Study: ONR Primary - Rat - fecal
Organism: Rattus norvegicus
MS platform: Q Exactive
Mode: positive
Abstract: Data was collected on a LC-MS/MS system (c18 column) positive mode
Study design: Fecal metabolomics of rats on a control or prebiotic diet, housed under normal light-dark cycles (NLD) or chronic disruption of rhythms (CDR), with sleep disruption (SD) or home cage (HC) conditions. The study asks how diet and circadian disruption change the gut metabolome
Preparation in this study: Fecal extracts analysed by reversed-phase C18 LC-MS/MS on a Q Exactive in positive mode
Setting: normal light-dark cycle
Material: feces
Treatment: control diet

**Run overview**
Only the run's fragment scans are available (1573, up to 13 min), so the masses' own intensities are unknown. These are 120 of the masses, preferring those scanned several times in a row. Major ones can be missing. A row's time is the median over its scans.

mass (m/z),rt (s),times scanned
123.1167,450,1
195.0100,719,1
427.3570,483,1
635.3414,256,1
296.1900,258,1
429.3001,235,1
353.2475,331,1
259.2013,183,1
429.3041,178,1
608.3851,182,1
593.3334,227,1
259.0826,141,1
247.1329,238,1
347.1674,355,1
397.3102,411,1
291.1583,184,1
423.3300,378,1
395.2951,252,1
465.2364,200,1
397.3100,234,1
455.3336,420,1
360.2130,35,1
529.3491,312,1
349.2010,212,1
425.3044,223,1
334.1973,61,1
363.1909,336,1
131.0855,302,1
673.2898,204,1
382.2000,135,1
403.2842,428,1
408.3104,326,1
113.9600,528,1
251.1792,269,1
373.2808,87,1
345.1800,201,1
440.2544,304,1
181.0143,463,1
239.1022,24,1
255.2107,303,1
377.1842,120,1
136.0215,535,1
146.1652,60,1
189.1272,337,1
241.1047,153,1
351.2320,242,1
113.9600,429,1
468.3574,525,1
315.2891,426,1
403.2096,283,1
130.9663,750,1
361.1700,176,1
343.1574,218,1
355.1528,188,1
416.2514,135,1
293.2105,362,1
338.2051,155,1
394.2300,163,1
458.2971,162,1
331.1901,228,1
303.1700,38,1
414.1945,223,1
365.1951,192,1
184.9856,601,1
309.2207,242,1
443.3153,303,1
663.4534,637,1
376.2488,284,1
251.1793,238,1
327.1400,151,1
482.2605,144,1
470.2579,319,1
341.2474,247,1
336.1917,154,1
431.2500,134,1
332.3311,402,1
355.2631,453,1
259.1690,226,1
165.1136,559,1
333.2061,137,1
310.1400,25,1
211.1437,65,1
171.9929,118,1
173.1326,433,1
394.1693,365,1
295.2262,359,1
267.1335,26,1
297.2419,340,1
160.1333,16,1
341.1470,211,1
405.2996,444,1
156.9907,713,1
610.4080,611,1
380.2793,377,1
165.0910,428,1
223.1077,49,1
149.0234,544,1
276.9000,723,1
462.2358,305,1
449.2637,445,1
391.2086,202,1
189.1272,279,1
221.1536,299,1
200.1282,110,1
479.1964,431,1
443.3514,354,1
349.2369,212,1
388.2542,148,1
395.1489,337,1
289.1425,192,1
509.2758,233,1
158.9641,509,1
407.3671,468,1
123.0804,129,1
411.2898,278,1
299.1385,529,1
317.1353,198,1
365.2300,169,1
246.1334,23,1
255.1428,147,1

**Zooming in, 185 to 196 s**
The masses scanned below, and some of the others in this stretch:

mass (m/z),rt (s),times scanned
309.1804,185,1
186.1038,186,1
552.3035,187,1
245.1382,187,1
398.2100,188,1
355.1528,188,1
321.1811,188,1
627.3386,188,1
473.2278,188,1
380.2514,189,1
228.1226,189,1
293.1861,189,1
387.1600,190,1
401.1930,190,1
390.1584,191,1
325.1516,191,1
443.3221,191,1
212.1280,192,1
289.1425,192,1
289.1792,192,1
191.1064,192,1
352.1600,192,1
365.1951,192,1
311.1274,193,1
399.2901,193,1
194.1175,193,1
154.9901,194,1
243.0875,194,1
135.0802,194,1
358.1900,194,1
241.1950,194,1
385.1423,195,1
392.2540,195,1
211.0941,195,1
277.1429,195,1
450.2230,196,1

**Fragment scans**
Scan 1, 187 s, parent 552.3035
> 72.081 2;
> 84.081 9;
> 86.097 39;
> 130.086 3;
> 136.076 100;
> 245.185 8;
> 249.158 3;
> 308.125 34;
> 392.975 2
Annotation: C26H42N5O8+; most likely C26H41N5O8 as [M+H]+. No structure assigned. (p = 0.98). Likely class: Polypeptides.
Assigned peaks: 84.081 C5H10N+; 86.097 C5H12N+; 136.076 C8H10NO+; 245.185 C12H25N2O3+; 308.125 C14H18N3O5+

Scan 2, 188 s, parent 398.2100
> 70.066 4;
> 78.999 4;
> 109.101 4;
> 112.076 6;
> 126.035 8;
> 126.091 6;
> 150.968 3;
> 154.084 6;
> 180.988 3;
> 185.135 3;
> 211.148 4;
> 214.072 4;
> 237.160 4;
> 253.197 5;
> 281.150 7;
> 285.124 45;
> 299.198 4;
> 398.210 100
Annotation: Fragments with one fitting formula: 126.091 C7H12NO+, 112.076 C6H10NO+, 109.101 C8H13+, 70.066 C4H8N+.

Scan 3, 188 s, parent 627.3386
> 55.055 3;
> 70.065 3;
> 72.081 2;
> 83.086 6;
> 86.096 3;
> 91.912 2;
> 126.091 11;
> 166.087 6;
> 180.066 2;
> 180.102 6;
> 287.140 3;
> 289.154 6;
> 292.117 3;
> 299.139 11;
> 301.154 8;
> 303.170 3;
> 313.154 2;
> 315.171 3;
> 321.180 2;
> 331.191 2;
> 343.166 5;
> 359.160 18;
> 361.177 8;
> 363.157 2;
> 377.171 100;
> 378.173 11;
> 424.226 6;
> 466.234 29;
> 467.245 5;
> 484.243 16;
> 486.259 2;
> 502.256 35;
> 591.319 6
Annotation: C33H47N4O8+; most likely C33H46N4O8 as [M+H]+. No structure assigned. (p = 0.91). Likely class: Tetrapyrroles and derivatives.
Assigned peaks: 83.086 C6H11+; 126.091 C7H12NO+; 166.087 C9H12NO2+; 180.102 C10H14NO2+; 289.154 C16H21N2O3+; 299.139 C17H19N2O3+; 343.166 C19H23N2O4+; 359.160 C19H23N2O5+; 361.177 C19H25N2O5+; 377.171 C19H25N2O6+; 466.234 C26H32N3O5+; 484.243 C26H34N3O6+; 502.256 C26H36N3O7+; 591.319 C33H43N4O6+

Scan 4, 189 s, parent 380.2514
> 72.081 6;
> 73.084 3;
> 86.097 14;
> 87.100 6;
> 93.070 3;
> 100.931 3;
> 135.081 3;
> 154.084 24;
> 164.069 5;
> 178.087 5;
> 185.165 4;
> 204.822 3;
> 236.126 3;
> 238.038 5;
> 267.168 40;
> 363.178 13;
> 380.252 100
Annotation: C18H35N3NaO4+; most likely C18H35N3O4 as [M+Na]+. No structure assigned. (p = 0.94).
Assigned peaks: 72.081 C4H10N+; 86.097 C5H12N+; 93.070 C7H9+; 135.081 C9H11O+; 154.084 C6H13NNaO2+; 164.069 C7H11NNaO2+; 178.087 C10H12NO2+; 185.165 C10H21N2O+; 236.126 C11H19NNaO3+; 267.168 C12H24N2NaO3+; 380.252 C18H35N3NaO4+ precursor
Ranked candidates for C18H35N3O4 [M+Na]+: Leu-Ile-Ile, CCC(C)C(NC(=O)C(NC(=O)C(N)CC(C)C)C(C)CC)C(=O)O: 0.04; Leu-Leu-Ile, CCC(C)C(NC(=O)C(CC(C)C)NC(=O)C(N)CC(C)C)C(=O)O: 0.04; Leu-leu-leu, CC(C)CC(N)C(=O)NC(CC(C)C)C(=O)NC(CC(C)C)C(=O)O: 0.04; Ile-Leu-Ile, CCC(C)C(N)C(=O)NC(CC(C)C)C(=O)NC(C(=O)O)C(C)CC: 0.03; not listed: 0.85

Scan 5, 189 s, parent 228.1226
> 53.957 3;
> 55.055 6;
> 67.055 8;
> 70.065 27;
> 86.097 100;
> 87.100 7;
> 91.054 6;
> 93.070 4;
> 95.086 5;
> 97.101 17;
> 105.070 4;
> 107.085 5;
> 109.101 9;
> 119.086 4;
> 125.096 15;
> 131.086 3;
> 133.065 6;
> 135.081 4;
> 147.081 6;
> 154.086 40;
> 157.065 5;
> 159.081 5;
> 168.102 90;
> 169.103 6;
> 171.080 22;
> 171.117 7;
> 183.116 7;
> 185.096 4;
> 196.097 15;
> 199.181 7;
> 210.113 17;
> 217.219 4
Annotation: The ion is C11H18NO4+. (p = 1.00).
Assigned peaks: 55.055 C4H7+; 67.055 C5H7+; 70.065 C4H8N+; 86.097 C5H12N+; 91.054 C7H7+; 93.070 C7H9+; 95.086 C7H11+; 97.101 C7H13+; 107.085 C8H11+; 109.101 C8H13+; 125.096 C8H13O+; 133.065 C9H9O+; 135.081 C9H11O+; 147.081 C10H11O+; 154.086 C8H12NO2+; 157.065 C11H9O+; 168.102 C9H14NO2+; 196.097 C10H14NO3+; 210.113 C11H16NO3+

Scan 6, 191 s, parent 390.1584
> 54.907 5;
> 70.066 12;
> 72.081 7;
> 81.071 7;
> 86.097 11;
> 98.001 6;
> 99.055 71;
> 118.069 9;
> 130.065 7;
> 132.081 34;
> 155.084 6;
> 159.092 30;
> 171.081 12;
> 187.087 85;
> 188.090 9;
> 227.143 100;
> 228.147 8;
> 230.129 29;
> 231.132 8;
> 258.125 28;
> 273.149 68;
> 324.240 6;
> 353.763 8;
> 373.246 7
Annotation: Fragments with one fitting formula: 159.092 C10H11N2+, 132.081 C9H10N+, 130.065 C9H8N+, 99.055 C4H7N2O+, 86.097 C5H12N+, 72.081 C4H10N+, 70.066 C4H8N+. Often a marker: 159.092 (tryptophan immonium); isomers are possible.

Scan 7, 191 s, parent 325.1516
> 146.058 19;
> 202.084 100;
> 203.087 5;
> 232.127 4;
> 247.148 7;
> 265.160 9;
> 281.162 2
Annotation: C17H22N2NaO3+; most likely C17H22N2O3 as [M+Na]+. No structure assigned. (p = 0.71).
Assigned peaks: 146.058 C7H9NNaO+; 202.084 C10H13NNaO2+

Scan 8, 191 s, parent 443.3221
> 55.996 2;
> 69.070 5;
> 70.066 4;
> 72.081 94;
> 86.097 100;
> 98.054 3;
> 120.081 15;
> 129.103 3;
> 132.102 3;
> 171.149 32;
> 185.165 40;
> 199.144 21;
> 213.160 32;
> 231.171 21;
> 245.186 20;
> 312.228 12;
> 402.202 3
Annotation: C22H43N4O5+; most likely C22H42N4O5 as [M+H]+. No structure assigned. (p = 0.97). Likely class: Polypeptides.
Assigned peaks: 69.070 C5H9+; 70.066 C4H8N+; 72.081 C4H10N+; 86.097 C5H12N+; 120.081 C8H10N+; 171.149 C9H19N2O+; 185.165 C10H21N2O+; 199.144 C10H19N2O2+; 213.160 C11H21N2O2+; 231.171 C11H23N2O3+; 245.186 C12H25N2O3+; 312.228 C16H30N3O3+

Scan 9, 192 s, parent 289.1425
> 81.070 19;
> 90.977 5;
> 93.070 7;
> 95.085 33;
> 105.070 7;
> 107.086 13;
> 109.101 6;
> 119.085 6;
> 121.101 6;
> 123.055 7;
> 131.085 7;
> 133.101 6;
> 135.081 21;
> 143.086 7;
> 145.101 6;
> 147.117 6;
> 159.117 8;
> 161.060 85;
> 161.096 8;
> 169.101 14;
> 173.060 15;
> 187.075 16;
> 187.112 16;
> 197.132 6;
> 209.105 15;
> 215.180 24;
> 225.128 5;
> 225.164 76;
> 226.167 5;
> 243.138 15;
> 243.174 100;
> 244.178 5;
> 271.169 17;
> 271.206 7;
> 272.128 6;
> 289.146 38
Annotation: Tentative composition C17H21O4+. (p = 0.72).
Assigned peaks: 81.070 C6H9+; 93.070 C7H9+; 95.085 C7H11+; 105.070 C8H9+; 107.086 C8H11+; 109.101 C8H13+; 119.085 C9H11+; 121.101 C9H13+; 131.085 C10H11+; 133.101 C10H13+; 135.081 C9H11O+; 143.086 C11H11+; 145.101 C11H13+; 147.117 C11H15+; 159.117 C12H15+; 161.060 C10H9O2+; 161.096 C11H13O+; 169.101 C13H13+; 173.060 C11H9O2+; 187.075 C12H11O2+; 187.112 C13H15O+; 197.132 C15H17+; 225.128 C16H17O+; 243.138 C16H19O2+; 289.146 C17H21O4+ precursor

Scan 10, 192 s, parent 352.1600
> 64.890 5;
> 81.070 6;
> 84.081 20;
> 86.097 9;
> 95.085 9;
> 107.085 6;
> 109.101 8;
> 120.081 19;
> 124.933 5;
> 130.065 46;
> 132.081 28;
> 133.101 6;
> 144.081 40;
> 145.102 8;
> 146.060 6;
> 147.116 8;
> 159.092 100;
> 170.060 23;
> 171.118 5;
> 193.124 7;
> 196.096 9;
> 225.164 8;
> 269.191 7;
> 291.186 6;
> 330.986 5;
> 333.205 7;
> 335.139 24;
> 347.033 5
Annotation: Fragments with one fitting formula: 171.118 C13H15+, 159.092 C10H11N2+, 145.102 C11H13+, 144.081 C10H10N+, 133.101 C10H13+, 132.081 C9H10N+, 130.065 C9H8N+, 120.081 C8H10N+, 109.101 C8H13+, 107.085 C8H11+, 95.085 C7H11+, 86.097 C5H12N+, 84.081 C5H10N+, 81.070 C6H9+. Often a marker: 159.092 (tryptophan immonium), 130.065 (indole methylene), 120.081 (phenylalanine immonium); isomers are possible.

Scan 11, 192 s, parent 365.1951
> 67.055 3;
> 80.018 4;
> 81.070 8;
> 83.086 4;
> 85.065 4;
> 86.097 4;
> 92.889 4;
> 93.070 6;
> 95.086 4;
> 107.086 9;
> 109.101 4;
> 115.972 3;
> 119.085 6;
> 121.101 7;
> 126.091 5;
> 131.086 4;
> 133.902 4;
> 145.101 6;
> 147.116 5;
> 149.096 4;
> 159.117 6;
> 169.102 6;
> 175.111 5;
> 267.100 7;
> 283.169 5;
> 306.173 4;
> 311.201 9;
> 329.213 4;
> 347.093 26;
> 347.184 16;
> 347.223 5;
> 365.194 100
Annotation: Losses from the precursor: H2O to 347.184. Fragments with one fitting formula: 169.102 C13H13+, 159.117 C12H15+, 147.116 C11H15+, 145.101 C11H13+, 131.086 C10H11+, 126.091 C7H12NO+, 121.101 C9H13+, 119.085 C9H11+, 109.101 C8H13+, 107.086 C8H11+, 95.086 C7H11+, 93.070 C7H9+, 86.097 C5H12N+, 85.065 C5H9O+, 83.086 C6H11+, 81.070 C6H9+, 67.055 C5H7+. Often a marker: 86.097 (leucine or isoleucine immonium); isomers are possible.

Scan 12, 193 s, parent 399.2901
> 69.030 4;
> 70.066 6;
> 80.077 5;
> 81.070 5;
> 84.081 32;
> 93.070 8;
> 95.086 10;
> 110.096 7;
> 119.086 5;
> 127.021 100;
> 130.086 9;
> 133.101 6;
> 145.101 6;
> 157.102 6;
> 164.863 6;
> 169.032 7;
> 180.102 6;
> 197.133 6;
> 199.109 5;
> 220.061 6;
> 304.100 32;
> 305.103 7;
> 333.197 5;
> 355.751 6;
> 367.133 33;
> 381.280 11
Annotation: Losses from the precursor: H2O to 381.280. Fragments with one fitting formula: 157.102 C12H13+, 145.101 C11H13+, 133.101 C10H13+, 119.086 C9H11+, 110.096 C7H12N+, 95.086 C7H11+, 93.070 C7H9+, 84.081 C5H10N+, 81.070 C6H9+, 70.066 C4H8N+. Often a marker: 84.081 (lysine or pipecolate immonium); isomers are possible.

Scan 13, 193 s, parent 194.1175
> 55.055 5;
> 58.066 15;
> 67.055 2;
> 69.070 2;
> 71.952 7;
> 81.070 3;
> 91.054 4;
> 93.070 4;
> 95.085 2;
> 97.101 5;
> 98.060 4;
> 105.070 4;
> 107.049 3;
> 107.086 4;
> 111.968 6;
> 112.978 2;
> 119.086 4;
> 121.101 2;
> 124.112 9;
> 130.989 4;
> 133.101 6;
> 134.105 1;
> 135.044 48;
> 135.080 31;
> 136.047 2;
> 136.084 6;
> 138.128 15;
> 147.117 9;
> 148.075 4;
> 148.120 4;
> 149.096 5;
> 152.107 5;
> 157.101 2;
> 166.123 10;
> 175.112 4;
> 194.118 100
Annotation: The ion is C11H16NO2+. This scan alone may not settle the call. (p = 0.97).
Assigned peaks: 55.055 C4H7+; 58.066 C3H8N+; 81.070 C6H9+; 91.054 C7H7+; 93.070 C7H9+; 97.101 C7H13+; 98.060 C5H8NO+; 105.070 C8H9+; 107.049 C7H7O+; 107.086 C8H11+; 119.086 C9H11+; 124.112 C8H14N+; 133.101 C10H13+; 135.044 C8H7O2+; 135.080 C9H11O+; 138.128 C9H16N+; 148.075 C9H10NO+; 149.096 C10H13O+; 152.107 C9H14NO+; 166.123 C10H16NO+; 194.118 C11H16NO2+ precursor

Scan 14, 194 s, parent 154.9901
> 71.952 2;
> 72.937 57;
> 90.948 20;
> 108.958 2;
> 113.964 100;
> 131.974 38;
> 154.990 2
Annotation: Likely inorganic or metal-containing ion. (p = 0.80)

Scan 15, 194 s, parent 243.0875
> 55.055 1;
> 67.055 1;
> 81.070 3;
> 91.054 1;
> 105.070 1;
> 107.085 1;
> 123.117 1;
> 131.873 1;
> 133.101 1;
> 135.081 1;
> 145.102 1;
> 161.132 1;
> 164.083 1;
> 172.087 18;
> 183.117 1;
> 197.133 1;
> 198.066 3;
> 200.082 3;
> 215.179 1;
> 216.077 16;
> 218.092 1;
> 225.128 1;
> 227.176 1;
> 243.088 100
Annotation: Likely lumichrome, Cc1cc2nc3[nH]c(=O)[nH]c(=O)c3nc2cc1C (C12H10N4O2, [M+H]+). (p = 0.90). Likely class: Pteridines and derivatives.
Assigned peaks: 91.054 C7H7+; 105.070 C8H9+; 172.087 C10H10N3+; 198.066 C11H8N3O+; 200.082 C11H10N3O+; 216.077 C11H10N3O2+; 243.088 C12H11N4O2+ precursor
Ranked candidates for C12H10N4O2 [M+H]+: lumichrome, Cc1cc2nc3[nH]c(=O)[nH]c(=O)c3nc2cc1C: 0.90; not listed: 0.10

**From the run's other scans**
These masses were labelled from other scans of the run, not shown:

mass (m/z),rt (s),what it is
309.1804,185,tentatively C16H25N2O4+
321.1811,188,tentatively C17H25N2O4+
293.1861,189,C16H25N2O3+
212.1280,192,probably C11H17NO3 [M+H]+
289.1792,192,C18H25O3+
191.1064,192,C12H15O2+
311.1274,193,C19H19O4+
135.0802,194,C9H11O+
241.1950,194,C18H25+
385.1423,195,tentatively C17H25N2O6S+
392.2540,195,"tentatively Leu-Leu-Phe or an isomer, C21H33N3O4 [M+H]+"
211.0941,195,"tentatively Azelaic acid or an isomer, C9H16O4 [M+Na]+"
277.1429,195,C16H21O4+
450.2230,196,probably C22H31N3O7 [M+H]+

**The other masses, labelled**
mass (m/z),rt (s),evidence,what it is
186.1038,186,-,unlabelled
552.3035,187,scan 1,probably C26H41N5O8 [M+H]+
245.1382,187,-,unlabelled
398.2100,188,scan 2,unlabelled
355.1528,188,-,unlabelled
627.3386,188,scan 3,probably C33H46N4O8 [M+H]+
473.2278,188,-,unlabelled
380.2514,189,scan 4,probably C18H35N3O4 [M+Na]+
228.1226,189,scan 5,C11H18NO4+
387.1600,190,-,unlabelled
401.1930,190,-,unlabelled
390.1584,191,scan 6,unlabelled
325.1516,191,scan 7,probably C17H22N2O3 [M+Na]+
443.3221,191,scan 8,probably C22H42N4O5 [M+H]+
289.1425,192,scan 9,tentatively C17H21O4+
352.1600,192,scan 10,unlabelled
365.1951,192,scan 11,unlabelled
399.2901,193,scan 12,unlabelled
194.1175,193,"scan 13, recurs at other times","probably C11H16NO2+ (perhaps background, or a peak's tail)"
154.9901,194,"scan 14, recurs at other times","probably an inorganic or metal-containing ion (perhaps background, or a peak's tail)"
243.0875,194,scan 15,"likely lumichrome, C12H10N4O2 [M+H]+"
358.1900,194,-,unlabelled